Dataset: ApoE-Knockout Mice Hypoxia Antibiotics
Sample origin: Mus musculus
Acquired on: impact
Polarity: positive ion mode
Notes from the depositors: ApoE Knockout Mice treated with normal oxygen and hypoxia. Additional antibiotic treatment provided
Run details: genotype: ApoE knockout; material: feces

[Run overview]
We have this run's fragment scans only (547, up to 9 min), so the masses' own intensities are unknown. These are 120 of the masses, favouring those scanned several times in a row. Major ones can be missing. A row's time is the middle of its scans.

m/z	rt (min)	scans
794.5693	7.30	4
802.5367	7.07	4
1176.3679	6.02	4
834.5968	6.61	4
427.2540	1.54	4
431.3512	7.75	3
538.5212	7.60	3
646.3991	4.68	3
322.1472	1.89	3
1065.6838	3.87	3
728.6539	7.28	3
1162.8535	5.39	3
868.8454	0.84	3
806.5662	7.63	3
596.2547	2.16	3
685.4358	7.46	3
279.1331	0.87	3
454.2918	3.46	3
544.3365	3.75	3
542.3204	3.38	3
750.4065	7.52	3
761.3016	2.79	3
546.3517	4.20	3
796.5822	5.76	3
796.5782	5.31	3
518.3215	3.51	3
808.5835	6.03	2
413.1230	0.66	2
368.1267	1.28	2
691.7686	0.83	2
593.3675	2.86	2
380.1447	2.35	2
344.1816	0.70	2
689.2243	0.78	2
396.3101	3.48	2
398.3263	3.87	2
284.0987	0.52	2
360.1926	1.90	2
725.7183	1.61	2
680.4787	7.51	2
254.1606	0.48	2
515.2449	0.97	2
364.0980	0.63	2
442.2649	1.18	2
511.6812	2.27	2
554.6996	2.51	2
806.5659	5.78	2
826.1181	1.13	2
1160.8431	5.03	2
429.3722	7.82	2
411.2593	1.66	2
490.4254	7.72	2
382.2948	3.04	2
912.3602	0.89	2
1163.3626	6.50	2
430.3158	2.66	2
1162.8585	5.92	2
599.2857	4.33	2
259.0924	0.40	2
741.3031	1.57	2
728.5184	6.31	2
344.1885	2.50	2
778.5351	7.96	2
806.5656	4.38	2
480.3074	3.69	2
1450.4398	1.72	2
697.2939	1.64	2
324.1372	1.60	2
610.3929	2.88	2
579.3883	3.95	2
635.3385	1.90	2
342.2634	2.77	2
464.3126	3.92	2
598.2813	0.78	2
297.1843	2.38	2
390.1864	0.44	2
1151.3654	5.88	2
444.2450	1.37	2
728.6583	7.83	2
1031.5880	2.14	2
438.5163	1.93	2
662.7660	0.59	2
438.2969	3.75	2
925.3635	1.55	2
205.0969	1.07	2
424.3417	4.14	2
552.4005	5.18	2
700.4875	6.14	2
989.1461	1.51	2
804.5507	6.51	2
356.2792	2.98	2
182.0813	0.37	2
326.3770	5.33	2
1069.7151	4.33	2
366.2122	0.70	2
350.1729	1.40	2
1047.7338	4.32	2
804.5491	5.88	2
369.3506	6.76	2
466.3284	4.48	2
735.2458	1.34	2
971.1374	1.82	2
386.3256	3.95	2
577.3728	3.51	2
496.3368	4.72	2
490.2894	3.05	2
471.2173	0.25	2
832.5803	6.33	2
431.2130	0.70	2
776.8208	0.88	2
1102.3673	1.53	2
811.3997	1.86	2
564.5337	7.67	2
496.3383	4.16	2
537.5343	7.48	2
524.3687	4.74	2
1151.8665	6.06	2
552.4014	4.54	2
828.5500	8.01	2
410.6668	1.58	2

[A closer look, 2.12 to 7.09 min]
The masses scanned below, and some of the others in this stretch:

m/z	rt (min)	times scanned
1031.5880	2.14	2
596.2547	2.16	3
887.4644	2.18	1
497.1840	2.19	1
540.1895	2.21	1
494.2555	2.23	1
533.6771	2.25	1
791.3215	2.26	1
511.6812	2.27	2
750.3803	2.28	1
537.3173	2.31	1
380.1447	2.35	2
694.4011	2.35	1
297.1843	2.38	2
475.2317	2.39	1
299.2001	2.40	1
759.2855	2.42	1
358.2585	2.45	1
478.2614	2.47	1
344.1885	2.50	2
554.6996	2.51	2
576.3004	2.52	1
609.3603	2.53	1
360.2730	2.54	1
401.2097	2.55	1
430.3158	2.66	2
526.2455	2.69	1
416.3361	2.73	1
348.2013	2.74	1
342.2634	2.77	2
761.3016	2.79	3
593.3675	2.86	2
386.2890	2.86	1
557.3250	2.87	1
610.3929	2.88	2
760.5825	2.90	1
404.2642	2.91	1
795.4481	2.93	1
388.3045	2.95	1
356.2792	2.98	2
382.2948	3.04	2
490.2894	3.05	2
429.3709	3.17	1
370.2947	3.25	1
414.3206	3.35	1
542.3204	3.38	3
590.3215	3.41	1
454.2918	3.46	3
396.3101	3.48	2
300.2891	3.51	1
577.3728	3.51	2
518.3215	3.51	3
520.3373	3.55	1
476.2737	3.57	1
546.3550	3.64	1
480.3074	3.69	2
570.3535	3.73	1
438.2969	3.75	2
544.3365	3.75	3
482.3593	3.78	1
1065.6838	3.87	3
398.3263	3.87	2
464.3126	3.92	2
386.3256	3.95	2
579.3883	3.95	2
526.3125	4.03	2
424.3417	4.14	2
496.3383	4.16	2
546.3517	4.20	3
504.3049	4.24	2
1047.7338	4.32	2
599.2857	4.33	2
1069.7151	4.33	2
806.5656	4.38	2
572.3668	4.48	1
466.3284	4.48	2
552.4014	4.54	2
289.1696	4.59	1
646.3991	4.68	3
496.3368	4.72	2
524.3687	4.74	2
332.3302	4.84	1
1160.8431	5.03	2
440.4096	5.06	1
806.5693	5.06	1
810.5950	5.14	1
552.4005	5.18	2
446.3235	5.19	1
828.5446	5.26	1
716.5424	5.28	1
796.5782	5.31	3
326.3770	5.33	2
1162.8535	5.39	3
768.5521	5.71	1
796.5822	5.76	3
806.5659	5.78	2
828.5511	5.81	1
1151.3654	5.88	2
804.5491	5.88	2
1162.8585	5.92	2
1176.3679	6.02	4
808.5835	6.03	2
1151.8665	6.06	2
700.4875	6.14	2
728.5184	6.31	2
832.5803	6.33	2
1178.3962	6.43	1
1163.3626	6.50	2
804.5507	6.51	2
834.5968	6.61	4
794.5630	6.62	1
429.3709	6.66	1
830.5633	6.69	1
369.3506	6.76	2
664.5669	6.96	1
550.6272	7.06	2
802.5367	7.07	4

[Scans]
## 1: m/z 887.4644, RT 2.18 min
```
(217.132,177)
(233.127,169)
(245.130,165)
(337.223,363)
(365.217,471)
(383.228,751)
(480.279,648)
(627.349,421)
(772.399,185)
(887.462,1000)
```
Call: Ion C46H63N8O10+, likely [M+H]+ of C46H62N8O10; structure open.
Chance of each structure for C46H62N8O10 [M+H]+:
CCC(C)C(NC(=O)C1CCCN1C(=O)CNC(=O)C1CCCN1C(=O)C(Cc1ccccc1)NC(=O)C1CCCN1C(=O)C(N)Cc1ccc(O)cc1)C(=O)N1CCCC1C(=O)O 38%
CC(C)CC(NC(=O)C1CCCN1C(=O)CNC(=O)C1CCCN1C(=O)C(Cc1ccccc1)NC(=O)C1CCCN1C(=O)C(N)Cc1ccc(O)cc1)C(=O)N1CCCC1C(=O)O (in silico) 3%
other 59%
Peak formulas, by exact mass:
772.399 = C41H54N7O8+
887.462 = precursor

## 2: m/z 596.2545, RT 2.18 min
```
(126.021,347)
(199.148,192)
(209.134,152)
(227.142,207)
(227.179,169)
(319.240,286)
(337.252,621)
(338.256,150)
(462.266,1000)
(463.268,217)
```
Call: [M+H]+ of C26H45NO10S2; a weak lead is 3-Sulfocholyltaurine, CC(CCC(=O)NCCS(=O)(=O)O)C1CCC2C3C(O)CC4CC(OS(=O)(=O)O)CCC4(C)C3CC(O)C12C or something close to it. Class: Steroids and steroid derivatives.
Chance of each structure for C26H45NO10S2 [M+H]+:
3-Sulfocholyltaurine, CC(CCC(=O)NCCS(=O)(=O)O)C1CCC2C3C(O)CC4CC(OS(=O)(=O)O)CCC4(C)C3CC(O)C12C 40%
CC(CCC(=O)NCCS(=O)(=O)O)C1CCC2C3C(OS(=O)(=O)O)CC4CC(O)CCC4(C)C3CC(O)C12C 13%
CC(CCC(=O)NCCS(=O)(=O)O)C1CCC2C3C(OS(=O)(=O)O)C(O)C4CC(O)CCC4(C)C3CCC12C 6%
other 41%
Peak formulas, by exact mass:
126.021 = C2H8NO3S+
199.148 = C15H19+
227.142 = C16H19O+
227.179 = C17H23+
319.240 = C24H31+
337.252 = C24H33O+

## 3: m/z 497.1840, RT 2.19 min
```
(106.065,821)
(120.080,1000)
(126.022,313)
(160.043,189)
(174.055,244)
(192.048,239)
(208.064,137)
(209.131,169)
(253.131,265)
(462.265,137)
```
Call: Best ion formula, uncertain: C25H29N4O5S+.
Peak formulas, by exact mass:
106.065 = C7H8N+
120.080 = C8H10N+
126.022 = C2H8NO3S+
160.043 = C6H10NO2S+
174.055 = C10H8NO2+
192.048 = C10H10NOS+
208.064 = C7H14NO4S+

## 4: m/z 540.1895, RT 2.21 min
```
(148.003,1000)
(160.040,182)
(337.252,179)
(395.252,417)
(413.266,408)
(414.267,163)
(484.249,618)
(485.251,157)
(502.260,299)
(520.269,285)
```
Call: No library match. No confident formula.

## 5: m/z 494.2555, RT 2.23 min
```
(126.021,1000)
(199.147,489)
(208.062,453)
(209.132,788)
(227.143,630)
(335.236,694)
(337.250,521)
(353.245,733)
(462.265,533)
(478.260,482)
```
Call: Best ion formula, uncertain: C26H40NO6S+. This ion alone may not settle the call.
Peak formulas, by exact mass:
126.021 = C2H8NO3S+
199.147 = C15H19+
209.132 = C16H17+
227.143 = C16H19O+
335.236 = C24H31O+
353.245 = C24H33O2+

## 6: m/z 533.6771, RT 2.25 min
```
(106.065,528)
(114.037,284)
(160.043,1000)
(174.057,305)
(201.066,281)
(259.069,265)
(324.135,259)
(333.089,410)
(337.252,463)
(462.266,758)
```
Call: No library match. No confident formula. Fragments with one fitting formula: 106.065 C7H8N+.

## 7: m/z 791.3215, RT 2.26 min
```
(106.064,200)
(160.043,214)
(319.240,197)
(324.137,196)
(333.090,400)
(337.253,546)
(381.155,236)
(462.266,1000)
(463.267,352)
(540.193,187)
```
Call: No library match. No confident formula. Fragments with one fitting formula: 106.064 C7H8N+.

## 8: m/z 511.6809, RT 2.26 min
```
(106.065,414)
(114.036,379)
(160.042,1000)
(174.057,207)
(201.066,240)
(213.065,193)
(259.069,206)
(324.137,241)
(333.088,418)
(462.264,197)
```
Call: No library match. No confident formula. Fragments with one fitting formula: 106.065 C7H8N+.

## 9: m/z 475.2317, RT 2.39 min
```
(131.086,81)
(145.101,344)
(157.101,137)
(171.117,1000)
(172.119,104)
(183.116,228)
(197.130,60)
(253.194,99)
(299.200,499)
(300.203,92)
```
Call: Ion C26H35O8+, likely [M+H]+ of C26H34O8; structure open.
Peak formulas, by exact mass:
131.086 = C10H11+
145.101 = C11H13+
157.101 = C12H13+
171.117 = C13H15+
183.116 = C14H15+
253.194 = C19H25+
299.200 = C20H27O2+

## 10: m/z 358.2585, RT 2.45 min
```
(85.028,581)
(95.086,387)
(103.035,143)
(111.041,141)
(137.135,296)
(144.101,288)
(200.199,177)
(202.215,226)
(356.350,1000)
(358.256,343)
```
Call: Lipid: CAR 12:1;O (C19H35NO5, [M+H]+).
Peak formulas, by exact mass:
85.028 = C4H5O2+
95.086 = C7H11+
144.101 = C7H14NO2+
358.256 = precursor

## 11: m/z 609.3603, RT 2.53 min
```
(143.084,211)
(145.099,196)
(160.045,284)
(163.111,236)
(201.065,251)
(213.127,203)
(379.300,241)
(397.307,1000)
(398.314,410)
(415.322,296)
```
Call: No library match. No confident formula.

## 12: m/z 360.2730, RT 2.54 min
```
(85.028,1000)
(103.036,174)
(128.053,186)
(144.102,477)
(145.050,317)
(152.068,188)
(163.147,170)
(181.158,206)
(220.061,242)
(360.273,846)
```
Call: Fragments are those of a acylcarnitine. Mass fits CAR 12:0;O, C19H37NO5, as [M+H]+. The places of the oxygens and of any double bond are not determined.
Peak formulas, by exact mass:
85.028 = C4H5O2+
144.102 = C7H14NO2+
145.050 = C6H9O4+
163.147 = C12H19+
181.158 = C12H21O+
360.273 = precursor

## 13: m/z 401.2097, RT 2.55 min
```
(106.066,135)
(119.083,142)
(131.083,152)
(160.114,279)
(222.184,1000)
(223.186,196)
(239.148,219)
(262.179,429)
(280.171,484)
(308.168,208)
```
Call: Best ion formula, uncertain: C19H33N2O5S+.

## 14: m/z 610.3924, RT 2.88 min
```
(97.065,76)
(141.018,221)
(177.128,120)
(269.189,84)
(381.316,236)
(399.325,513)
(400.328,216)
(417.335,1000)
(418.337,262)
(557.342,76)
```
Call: Ion C33H56NO9+, likely [M+NH4]+ of C33H52O9; structure open.
Peak formulas, by exact mass:
97.065 = C6H9O+
141.018 = C6H5O4+
177.128 = C12H17O+
269.189 = C19H25O+
381.316 = C27H41O+
399.325 = C27H43O2+
417.335 = C27H45O3+

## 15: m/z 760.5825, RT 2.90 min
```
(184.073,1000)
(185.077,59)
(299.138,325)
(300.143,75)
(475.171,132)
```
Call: Fragments are those of a phosphatidylcholine. Mass fits PC 34:1, C42H82NO8P, as [M+H]+. Sum composition; the individual chains are not resolved.
Peak formulas, by exact mass:
184.073 = C5H15NO4P+

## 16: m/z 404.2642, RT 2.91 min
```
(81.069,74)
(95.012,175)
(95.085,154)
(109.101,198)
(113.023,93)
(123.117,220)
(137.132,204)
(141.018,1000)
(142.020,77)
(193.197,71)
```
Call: Ion C20H38NO7+, likely [M+NH4]+ of C20H34O7; structure open. This scan alone may not settle the call.
Chance of each structure for C20H34O7 [M+NH4]+:
CCCCCCCCCCCCCC(=O)OCC(O)C1OC(=O)C(O)=C1O 29%
CCCCCCCCCCCCOC1=C(O)C(C(O)COC(C)=O)OC1=O 4%
other 67%
Peak formulas, by exact mass:
81.069 = C6H9+
95.012 = C5H3O2+
95.085 = C7H11+
109.101 = C8H13+
113.023 = C5H5O3+
123.117 = C9H15+
137.132 = C10H17+
141.018 = C6H5O4+

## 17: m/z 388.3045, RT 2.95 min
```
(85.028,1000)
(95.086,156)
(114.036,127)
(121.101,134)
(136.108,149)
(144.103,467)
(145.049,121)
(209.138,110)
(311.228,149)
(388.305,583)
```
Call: Best ion formula, uncertain: C21H42NO5+.
Peak formulas, by exact mass:
85.028 = C4H5O2+
95.086 = C7H11+
121.101 = C9H13+
145.049 = C6H9O4+
209.138 = C9H21O5+
388.305 = precursor

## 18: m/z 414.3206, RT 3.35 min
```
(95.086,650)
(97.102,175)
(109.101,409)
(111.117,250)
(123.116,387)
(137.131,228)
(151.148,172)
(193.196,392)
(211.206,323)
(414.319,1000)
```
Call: The ion is C23H44NO5+.
Peak formulas, by exact mass:
95.086 = C7H11+
97.102 = C7H13+
109.101 = C8H13+
111.117 = C8H15+
123.116 = C9H15+
151.148 = C11H19+
211.206 = C14H27O+
414.319 = precursor

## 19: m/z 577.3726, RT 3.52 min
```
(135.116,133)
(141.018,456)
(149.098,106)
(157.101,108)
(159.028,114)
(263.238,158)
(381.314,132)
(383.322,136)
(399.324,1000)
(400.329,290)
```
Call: The ion is C33H53O8+.
Peak formulas, by exact mass:
135.116 = C10H15+
141.018 = C6H5O4+
157.101 = C12H13+
159.028 = C6H7O5+
263.238 = C18H31O+
381.314 = C27H41O+
399.324 = C27H43O2+

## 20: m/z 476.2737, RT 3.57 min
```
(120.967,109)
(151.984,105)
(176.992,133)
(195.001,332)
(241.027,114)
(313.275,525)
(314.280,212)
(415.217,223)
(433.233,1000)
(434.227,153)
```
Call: Tentatively the lipid LPE 16:0 (C21H44NO7P, [M+Na]+).
Peak formulas, by exact mass:
176.992 = C3H7NaO5P+
313.275 = C19H37O3+
433.233 = C19H39NaO7P+ (loss of C2H5N)
434.227 = C18H38NNaO7P+ (loss of C3H6)

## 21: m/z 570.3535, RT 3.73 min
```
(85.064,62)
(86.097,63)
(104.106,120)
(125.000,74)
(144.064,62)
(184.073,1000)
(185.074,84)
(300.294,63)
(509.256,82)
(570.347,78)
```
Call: lysophosphatidylcholine; LPC 22:5; C30H52NO7P; [M+H]+. The chain is known only by its carbons and double bonds.
Peak formulas, by exact mass:
85.064 = C5H9O+
86.097 = C5H12N+
104.106 = C5H14NO+
125.000 = C2H6O4P+
184.073 = C5H15NO4P+

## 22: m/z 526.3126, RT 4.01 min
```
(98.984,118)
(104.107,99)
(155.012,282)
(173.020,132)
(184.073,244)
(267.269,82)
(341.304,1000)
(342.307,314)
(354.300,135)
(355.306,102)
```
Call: Tentatively the lipid LPS 18:0 (C24H48NO9P, [M+H]+).
Peak formulas, by exact mass:
98.984 = H4O4P+
104.107 = C5H14NO+
173.020 = C3H10O6P+
184.073 = C5H15NO4P+
267.269 = C18H35O+
341.304 = C21H41O3+
354.300 = C21H40NO3+

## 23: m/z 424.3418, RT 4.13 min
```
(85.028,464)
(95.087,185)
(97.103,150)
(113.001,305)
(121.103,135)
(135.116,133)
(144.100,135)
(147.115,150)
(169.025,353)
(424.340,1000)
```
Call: Best ion formula, uncertain: C25H46NO4+.

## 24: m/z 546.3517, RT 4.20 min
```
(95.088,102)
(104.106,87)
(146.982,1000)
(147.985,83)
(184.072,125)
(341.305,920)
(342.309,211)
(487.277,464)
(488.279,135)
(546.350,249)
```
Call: Ion C26H54NNaO7P+, likely [M+Na]+ of C26H54NO7P; structure open.
Peak formulas, by exact mass:
146.982 = C2H5NaO4P+
341.305 = C21H41O3+
487.277 = C23H45NaO7P+ (loss of C3H9N)
546.350 = precursor

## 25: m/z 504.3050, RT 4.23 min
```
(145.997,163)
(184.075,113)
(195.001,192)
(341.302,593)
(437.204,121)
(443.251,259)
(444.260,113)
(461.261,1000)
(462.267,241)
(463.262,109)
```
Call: The ion is C23H48NNaO7P+. This scan alone may not settle the call.

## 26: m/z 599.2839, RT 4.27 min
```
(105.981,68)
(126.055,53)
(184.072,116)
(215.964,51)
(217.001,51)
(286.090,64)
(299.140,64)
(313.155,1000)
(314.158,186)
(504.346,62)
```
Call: Best ion formula, uncertain: C34H39N4O6+. This scan alone may not settle the call.
Peak formulas, by exact mass:
126.055 = C6H8NO2+
184.072 = C7H10N3O3+
299.140 = C17H19N2O3+
313.155 = C18H21N2O3+

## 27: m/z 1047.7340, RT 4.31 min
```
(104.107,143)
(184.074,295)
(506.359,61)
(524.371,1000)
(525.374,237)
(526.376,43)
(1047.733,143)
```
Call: The ion is C52H109N2O14P2+. Much of the strong signal is not assigned to this ion.

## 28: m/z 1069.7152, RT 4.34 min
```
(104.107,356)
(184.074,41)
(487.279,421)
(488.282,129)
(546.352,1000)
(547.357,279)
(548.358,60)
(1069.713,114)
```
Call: The ion is C52H108N2NaO14P2+. Much of the strong signal is not assigned to this ion.

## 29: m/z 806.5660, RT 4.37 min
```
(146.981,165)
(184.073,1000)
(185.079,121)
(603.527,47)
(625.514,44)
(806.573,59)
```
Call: Ion C46H81NO8P+, likely [M+H]+ of C46H80NO8P; structure open. This scan alone may not settle the call.
Peak formulas, by exact mass:
184.073 = C5H15NO4P+
625.514 = C34H74O7P+
806.573 = precursor

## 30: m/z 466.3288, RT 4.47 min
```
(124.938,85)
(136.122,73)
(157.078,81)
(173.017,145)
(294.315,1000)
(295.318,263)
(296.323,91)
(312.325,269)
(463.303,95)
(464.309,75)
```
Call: Probably LPE O-18:1, C23H48NO6P, as [M+H]+.
Peak formulas, by exact mass:
294.315 = C20H40N+
312.325 = C20H42NO+

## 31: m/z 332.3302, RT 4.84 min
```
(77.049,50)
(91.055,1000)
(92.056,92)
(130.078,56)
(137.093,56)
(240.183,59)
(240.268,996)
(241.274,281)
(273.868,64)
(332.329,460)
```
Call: The ion is C23H42N+.
Peak formulas, by exact mass:
91.055 = C7H7+
240.268 = C16H34N+ (loss of C7H8)
332.329 = precursor

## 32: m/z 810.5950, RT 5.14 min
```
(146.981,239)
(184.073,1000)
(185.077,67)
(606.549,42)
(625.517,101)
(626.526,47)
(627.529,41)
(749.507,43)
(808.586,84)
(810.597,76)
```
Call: Ion C46H85NO8P+, likely [M+H]+ of C46H84NO8P; structure open. Class: Glycerophospholipids.
Peak formulas, by exact mass:
184.073 = C5H15NO4P+
626.526 = C37H73NO4P+
810.597 = precursor

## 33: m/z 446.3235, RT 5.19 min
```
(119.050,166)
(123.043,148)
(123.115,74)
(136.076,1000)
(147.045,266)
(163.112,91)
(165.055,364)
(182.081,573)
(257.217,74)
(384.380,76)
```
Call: The ion is C27H44NO4+. This scan alone may not settle the call.
Peak formulas, by exact mass:
119.050 = C8H7O+
123.043 = C7H7O2+
136.076 = C8H10NO+
163.112 = C11H15O+
165.055 = C9H9O3+
182.081 = C9H12NO3+

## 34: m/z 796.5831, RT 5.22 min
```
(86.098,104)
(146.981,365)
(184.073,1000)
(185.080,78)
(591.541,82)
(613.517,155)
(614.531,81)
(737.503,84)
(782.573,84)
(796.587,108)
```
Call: Ion C45H83NO8P+, likely [M+H]+ of C45H82NO8P; structure open.
Peak formulas, by exact mass:
184.073 = C5H15NO4P+
185.080 = C9H13O4+
613.517 = C40H69O4+
614.531 = C43H68NO+
796.587 = precursor

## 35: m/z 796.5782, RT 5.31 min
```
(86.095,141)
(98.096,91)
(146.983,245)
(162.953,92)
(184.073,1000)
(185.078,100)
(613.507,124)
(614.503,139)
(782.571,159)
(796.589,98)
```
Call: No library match. No confident formula. Fragments with one fitting formula: 98.096 C6H12N+.

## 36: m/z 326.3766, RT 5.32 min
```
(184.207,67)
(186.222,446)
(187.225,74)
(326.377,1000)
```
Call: [M]+ of C22H48N; a weak lead is Didecyl-dimethylammonium, CCCCCCCCCC[N+](C)(C)CCCCCCCCCC or something close to it. This scan alone may not settle the call.
Peak formulas, by exact mass:
186.222 = C12H28N+
326.377 = precursor

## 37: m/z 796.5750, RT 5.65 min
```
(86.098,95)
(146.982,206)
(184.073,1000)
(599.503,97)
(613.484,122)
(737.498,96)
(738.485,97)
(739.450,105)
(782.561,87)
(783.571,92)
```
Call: Best ion formula, uncertain: C45H81NO8P+.

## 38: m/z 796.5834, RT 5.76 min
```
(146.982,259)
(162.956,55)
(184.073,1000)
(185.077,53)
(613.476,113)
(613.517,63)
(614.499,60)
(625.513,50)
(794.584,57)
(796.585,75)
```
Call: Best ion formula, uncertain: C45H83NO8P+.
Peak formulas, by exact mass:
184.073 = C5H15NO4P+
613.517 = C40H69O4+
625.513 = C34H74O7P+
796.585 = precursor

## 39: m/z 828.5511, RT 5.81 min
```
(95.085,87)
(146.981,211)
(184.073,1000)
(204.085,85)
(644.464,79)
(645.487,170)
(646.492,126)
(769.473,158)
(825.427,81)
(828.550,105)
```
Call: The ion is C46H80NNaO8P+. Class: Glycerophospholipids. This ion alone may not settle the call.
Peak formulas, by exact mass:
95.085 = C7H11+
146.981 = C2H5NaO4P+
828.550 = precursor

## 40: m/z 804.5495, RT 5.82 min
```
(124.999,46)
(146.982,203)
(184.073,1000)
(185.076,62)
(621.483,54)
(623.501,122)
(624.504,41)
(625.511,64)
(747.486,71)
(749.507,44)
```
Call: Probably PC 38:7, C46H78NO8P, as [M+H]+.
Peak formulas, by exact mass:
124.999 = C2H6O4P+
184.073 = C5H15NO4P+
621.483 = C34H70O7P+
749.507 = C43H74O8P+ (loss of C3H5N)

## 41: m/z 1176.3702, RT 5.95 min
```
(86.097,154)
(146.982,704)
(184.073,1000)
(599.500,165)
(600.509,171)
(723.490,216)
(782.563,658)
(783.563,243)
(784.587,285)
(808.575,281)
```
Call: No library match. No confident formula. Fragments with one fitting formula: 86.097 C5H12N+.

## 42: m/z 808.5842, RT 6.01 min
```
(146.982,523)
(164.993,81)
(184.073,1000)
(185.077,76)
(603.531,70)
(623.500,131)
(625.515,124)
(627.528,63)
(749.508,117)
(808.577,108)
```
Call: Best ion formula, uncertain: C44H84NNaO8P+. This scan alone may not settle the call.
Peak formulas, by exact mass:
146.982 = C2H5NaO4P+
164.993 = C2H7NaO5P+
603.531 = C37H72NaO4+
749.508 = C41H75NaO8P+ (loss of C3H9N)
808.577 = precursor

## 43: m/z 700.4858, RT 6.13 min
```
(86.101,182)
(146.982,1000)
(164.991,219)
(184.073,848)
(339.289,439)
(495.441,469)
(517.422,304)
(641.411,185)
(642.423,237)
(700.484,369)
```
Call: Probably PC 28:0, C36H72NO8P, as [M+Na]+.
Peak formulas, by exact mass:
146.982 = C2H5NaO4P+
339.289 = C21H39O3+
495.441 = C31H59O4+
700.484 = precursor

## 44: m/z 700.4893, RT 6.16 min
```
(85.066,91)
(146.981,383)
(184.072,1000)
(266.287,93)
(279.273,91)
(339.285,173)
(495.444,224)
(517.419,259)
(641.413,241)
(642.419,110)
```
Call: Probably PC 30:3, C38H70NO8P, as [M+H]+.
Peak formulas, by exact mass:
184.072 = C5H15NO4P+
495.444 = C34H57NO+•

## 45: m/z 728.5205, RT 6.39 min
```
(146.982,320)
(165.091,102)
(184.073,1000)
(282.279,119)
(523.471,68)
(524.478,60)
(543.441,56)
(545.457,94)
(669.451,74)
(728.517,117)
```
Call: Probably PC 32:3, C40H74NO8P, as [M+H]+.
Peak formulas, by exact mass:
165.091 = C10H13O2+
184.073 = C5H15NO4P+
282.279 = C18H36NO+
523.471 = C33H63O4+
543.441 = C35H59O4+
545.457 = C35H61O4+
669.451 = C37H66O8P+ (loss of C3H9N)
728.517 = precursor

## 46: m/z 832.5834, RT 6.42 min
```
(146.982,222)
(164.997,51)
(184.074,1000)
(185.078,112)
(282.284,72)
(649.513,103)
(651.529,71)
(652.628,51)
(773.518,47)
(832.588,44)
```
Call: Tentatively the lipid PC 40:7 (C48H82NO8P, [M+H]+).
Peak formulas, by exact mass:
184.074 = C5H15NO4P+
832.588 = precursor

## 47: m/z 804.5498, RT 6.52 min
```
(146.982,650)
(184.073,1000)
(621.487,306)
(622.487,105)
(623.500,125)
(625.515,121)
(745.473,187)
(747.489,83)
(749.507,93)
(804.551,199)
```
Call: The ion is C44H80NNaO8P+. Class: Glycerophospholipids.
Peak formulas, by exact mass:
146.982 = C2H5NaO4P+
747.489 = C41H73NaO8P+ (loss of C3H7N)
804.551 = precursor

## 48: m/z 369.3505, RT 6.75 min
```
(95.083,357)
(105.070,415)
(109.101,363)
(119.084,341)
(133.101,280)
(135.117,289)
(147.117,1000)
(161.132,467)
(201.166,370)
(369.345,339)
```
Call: The ion is C27H45+.
Peak formulas, by exact mass:
105.070 = C8H9+
109.101 = C8H13+
133.101 = C10H13+
135.117 = C10H15+
147.117 = C11H15+
161.132 = C12H17+

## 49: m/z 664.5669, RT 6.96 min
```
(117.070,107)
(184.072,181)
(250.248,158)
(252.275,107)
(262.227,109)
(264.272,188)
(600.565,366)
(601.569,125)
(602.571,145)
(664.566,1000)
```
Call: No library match. No confident formula. Fragments with one fitting formula: 117.070 C9H9+.

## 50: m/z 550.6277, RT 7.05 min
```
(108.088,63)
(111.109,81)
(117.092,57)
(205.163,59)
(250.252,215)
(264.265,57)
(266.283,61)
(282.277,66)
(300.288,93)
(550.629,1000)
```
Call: The ion is C38H80N+.

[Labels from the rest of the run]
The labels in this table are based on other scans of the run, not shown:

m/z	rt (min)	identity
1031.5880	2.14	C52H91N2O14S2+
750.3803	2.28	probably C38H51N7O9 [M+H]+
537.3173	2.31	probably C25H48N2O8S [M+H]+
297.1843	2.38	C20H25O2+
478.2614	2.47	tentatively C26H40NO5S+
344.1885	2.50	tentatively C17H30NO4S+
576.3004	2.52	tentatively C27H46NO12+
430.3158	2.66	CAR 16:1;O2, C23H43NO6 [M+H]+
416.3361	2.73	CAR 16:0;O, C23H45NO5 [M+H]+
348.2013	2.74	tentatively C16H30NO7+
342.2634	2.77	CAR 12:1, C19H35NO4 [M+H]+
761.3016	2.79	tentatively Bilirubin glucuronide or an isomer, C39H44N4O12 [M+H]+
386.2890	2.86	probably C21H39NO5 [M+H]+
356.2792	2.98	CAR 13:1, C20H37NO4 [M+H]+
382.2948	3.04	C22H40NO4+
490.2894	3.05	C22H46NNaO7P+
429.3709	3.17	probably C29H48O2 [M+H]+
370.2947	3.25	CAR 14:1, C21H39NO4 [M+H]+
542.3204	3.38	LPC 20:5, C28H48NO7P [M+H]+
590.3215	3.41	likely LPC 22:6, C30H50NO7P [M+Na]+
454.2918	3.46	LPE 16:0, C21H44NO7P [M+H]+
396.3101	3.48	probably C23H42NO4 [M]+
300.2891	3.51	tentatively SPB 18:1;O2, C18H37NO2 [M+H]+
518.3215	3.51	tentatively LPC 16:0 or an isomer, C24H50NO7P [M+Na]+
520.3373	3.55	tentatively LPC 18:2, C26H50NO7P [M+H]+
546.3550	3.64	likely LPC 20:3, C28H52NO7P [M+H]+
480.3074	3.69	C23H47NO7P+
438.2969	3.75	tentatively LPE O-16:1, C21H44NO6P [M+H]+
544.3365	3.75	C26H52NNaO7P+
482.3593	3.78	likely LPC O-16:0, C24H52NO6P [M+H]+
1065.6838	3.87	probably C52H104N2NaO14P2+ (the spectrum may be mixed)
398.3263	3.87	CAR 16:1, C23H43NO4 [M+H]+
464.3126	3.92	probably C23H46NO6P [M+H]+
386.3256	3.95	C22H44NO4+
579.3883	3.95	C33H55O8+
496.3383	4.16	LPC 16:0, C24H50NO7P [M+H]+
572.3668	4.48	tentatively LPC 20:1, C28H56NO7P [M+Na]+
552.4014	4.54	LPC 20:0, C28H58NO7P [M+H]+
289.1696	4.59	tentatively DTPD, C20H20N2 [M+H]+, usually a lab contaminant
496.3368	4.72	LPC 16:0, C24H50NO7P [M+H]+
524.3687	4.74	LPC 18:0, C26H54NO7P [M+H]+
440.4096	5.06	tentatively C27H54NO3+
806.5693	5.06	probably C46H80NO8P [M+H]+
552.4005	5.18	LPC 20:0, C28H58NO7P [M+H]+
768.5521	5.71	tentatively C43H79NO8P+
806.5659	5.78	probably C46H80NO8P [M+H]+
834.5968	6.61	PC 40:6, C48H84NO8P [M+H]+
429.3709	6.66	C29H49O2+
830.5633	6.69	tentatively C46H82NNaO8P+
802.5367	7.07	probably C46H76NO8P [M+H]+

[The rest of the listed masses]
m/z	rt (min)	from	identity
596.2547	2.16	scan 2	tentatively 3-Sulfocholyltaurine or an isomer, C26H45NO10S2 [M+H]+
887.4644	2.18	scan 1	probably C46H62N8O10 [M+H]+
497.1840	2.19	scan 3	tentatively C25H29N4O5S+
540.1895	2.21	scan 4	unknown
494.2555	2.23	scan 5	tentatively C26H40NO6S+
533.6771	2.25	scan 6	unknown
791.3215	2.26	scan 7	unknown
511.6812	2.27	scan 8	unknown
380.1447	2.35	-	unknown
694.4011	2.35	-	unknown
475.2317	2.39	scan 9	probably C26H34O8 [M+H]+
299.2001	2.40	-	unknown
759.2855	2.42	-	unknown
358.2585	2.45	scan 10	CAR 12:1;O, C19H35NO5 [M+H]+
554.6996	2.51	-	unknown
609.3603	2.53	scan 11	unknown
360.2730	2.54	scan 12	CAR 12:0;O, C19H37NO5 [M+H]+
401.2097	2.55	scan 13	tentatively C19H33N2O5S+
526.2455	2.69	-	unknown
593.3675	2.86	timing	probably [M+H]+ of the molecule that gives 610.3929 (C33H52O9)
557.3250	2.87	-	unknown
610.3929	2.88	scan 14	probably C33H52O9 [M+NH4]+
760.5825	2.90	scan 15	PC 34:1, C42H82NO8P [M+H]+
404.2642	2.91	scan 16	probably C20H34O7 [M+NH4]+
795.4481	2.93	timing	probably [2M+Na]+ of the molecule that gives 404.2642 (C20H34O7)
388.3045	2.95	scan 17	tentatively C21H42NO5+
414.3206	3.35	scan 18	C23H44NO5+
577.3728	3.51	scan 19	C33H53O8+
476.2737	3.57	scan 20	tentatively LPE 16:0, C21H44NO7P [M+Na]+
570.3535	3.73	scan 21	LPC 22:5, C30H52NO7P [M+H]+
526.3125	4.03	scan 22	tentatively LPS 18:0, C24H48NO9P [M+H]+
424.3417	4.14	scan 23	tentatively C25H46NO4+
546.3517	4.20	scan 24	probably C26H54NO7P [M+Na]+
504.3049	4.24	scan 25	probably C23H48NNaO7P+
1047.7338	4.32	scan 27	probably C52H109N2O14P2+ (the spectrum may be mixed)
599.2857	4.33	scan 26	tentatively C34H39N4O6+
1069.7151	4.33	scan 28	probably C52H108N2NaO14P2+ (the spectrum may be mixed)
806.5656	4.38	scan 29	probably C46H80NO8P [M+H]+
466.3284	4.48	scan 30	likely LPE O-18:1, C23H48NO6P [M+H]+
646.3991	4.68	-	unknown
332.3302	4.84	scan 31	C23H42N+
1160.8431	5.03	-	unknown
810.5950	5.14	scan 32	probably C46H84NO8P [M+H]+
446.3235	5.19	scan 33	probably C27H44NO4+
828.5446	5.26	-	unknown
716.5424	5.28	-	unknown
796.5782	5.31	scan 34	probably C45H82NO8P [M+H]+
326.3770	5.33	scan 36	tentatively Didecyl-dimethylammonium or an isomer, C22H48N [M]+, usually a lab contaminant
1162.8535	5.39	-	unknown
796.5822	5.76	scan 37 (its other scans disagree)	perhaps an isotope peak of C45H81NO8P+
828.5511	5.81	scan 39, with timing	probably [M+Na]+ of the molecule that gives 806.5659 (C46H80NO8P)
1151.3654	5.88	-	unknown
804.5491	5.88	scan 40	likely PC 38:7, C46H78NO8P [M+H]+
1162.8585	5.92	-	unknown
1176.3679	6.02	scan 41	unknown
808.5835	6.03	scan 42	tentatively C44H84NNaO8P+
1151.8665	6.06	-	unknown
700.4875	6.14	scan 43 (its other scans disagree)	likely PC 28:0, C36H72NO8P [M+Na]+
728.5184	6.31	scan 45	likely PC 32:3, C40H74NO8P [M+H]+
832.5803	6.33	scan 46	tentatively PC 40:7, C48H82NO8P [M+H]+
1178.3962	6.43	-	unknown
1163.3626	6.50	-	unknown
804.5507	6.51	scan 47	C44H80NNaO8P+
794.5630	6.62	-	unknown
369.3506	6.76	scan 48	C27H45+
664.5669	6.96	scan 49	unknown
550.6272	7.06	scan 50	probably C38H80N+

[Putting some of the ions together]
- At 2.88 min, 2 masses probably come from one molecule, C33H52O9: 610.3929 [M+NH4]+ and 593.3675 [M+H]+.
- At 2.91 min, 2 masses probably come from one molecule, C20H34O7: 404.2642 [M+NH4]+ and 795.4481 [2M+Na]+.
- At 5.78 min, 2 masses probably come from one molecule, C46H80NO8P: 806.5659 [M+H]+ and 828.5511 [M+Na]+.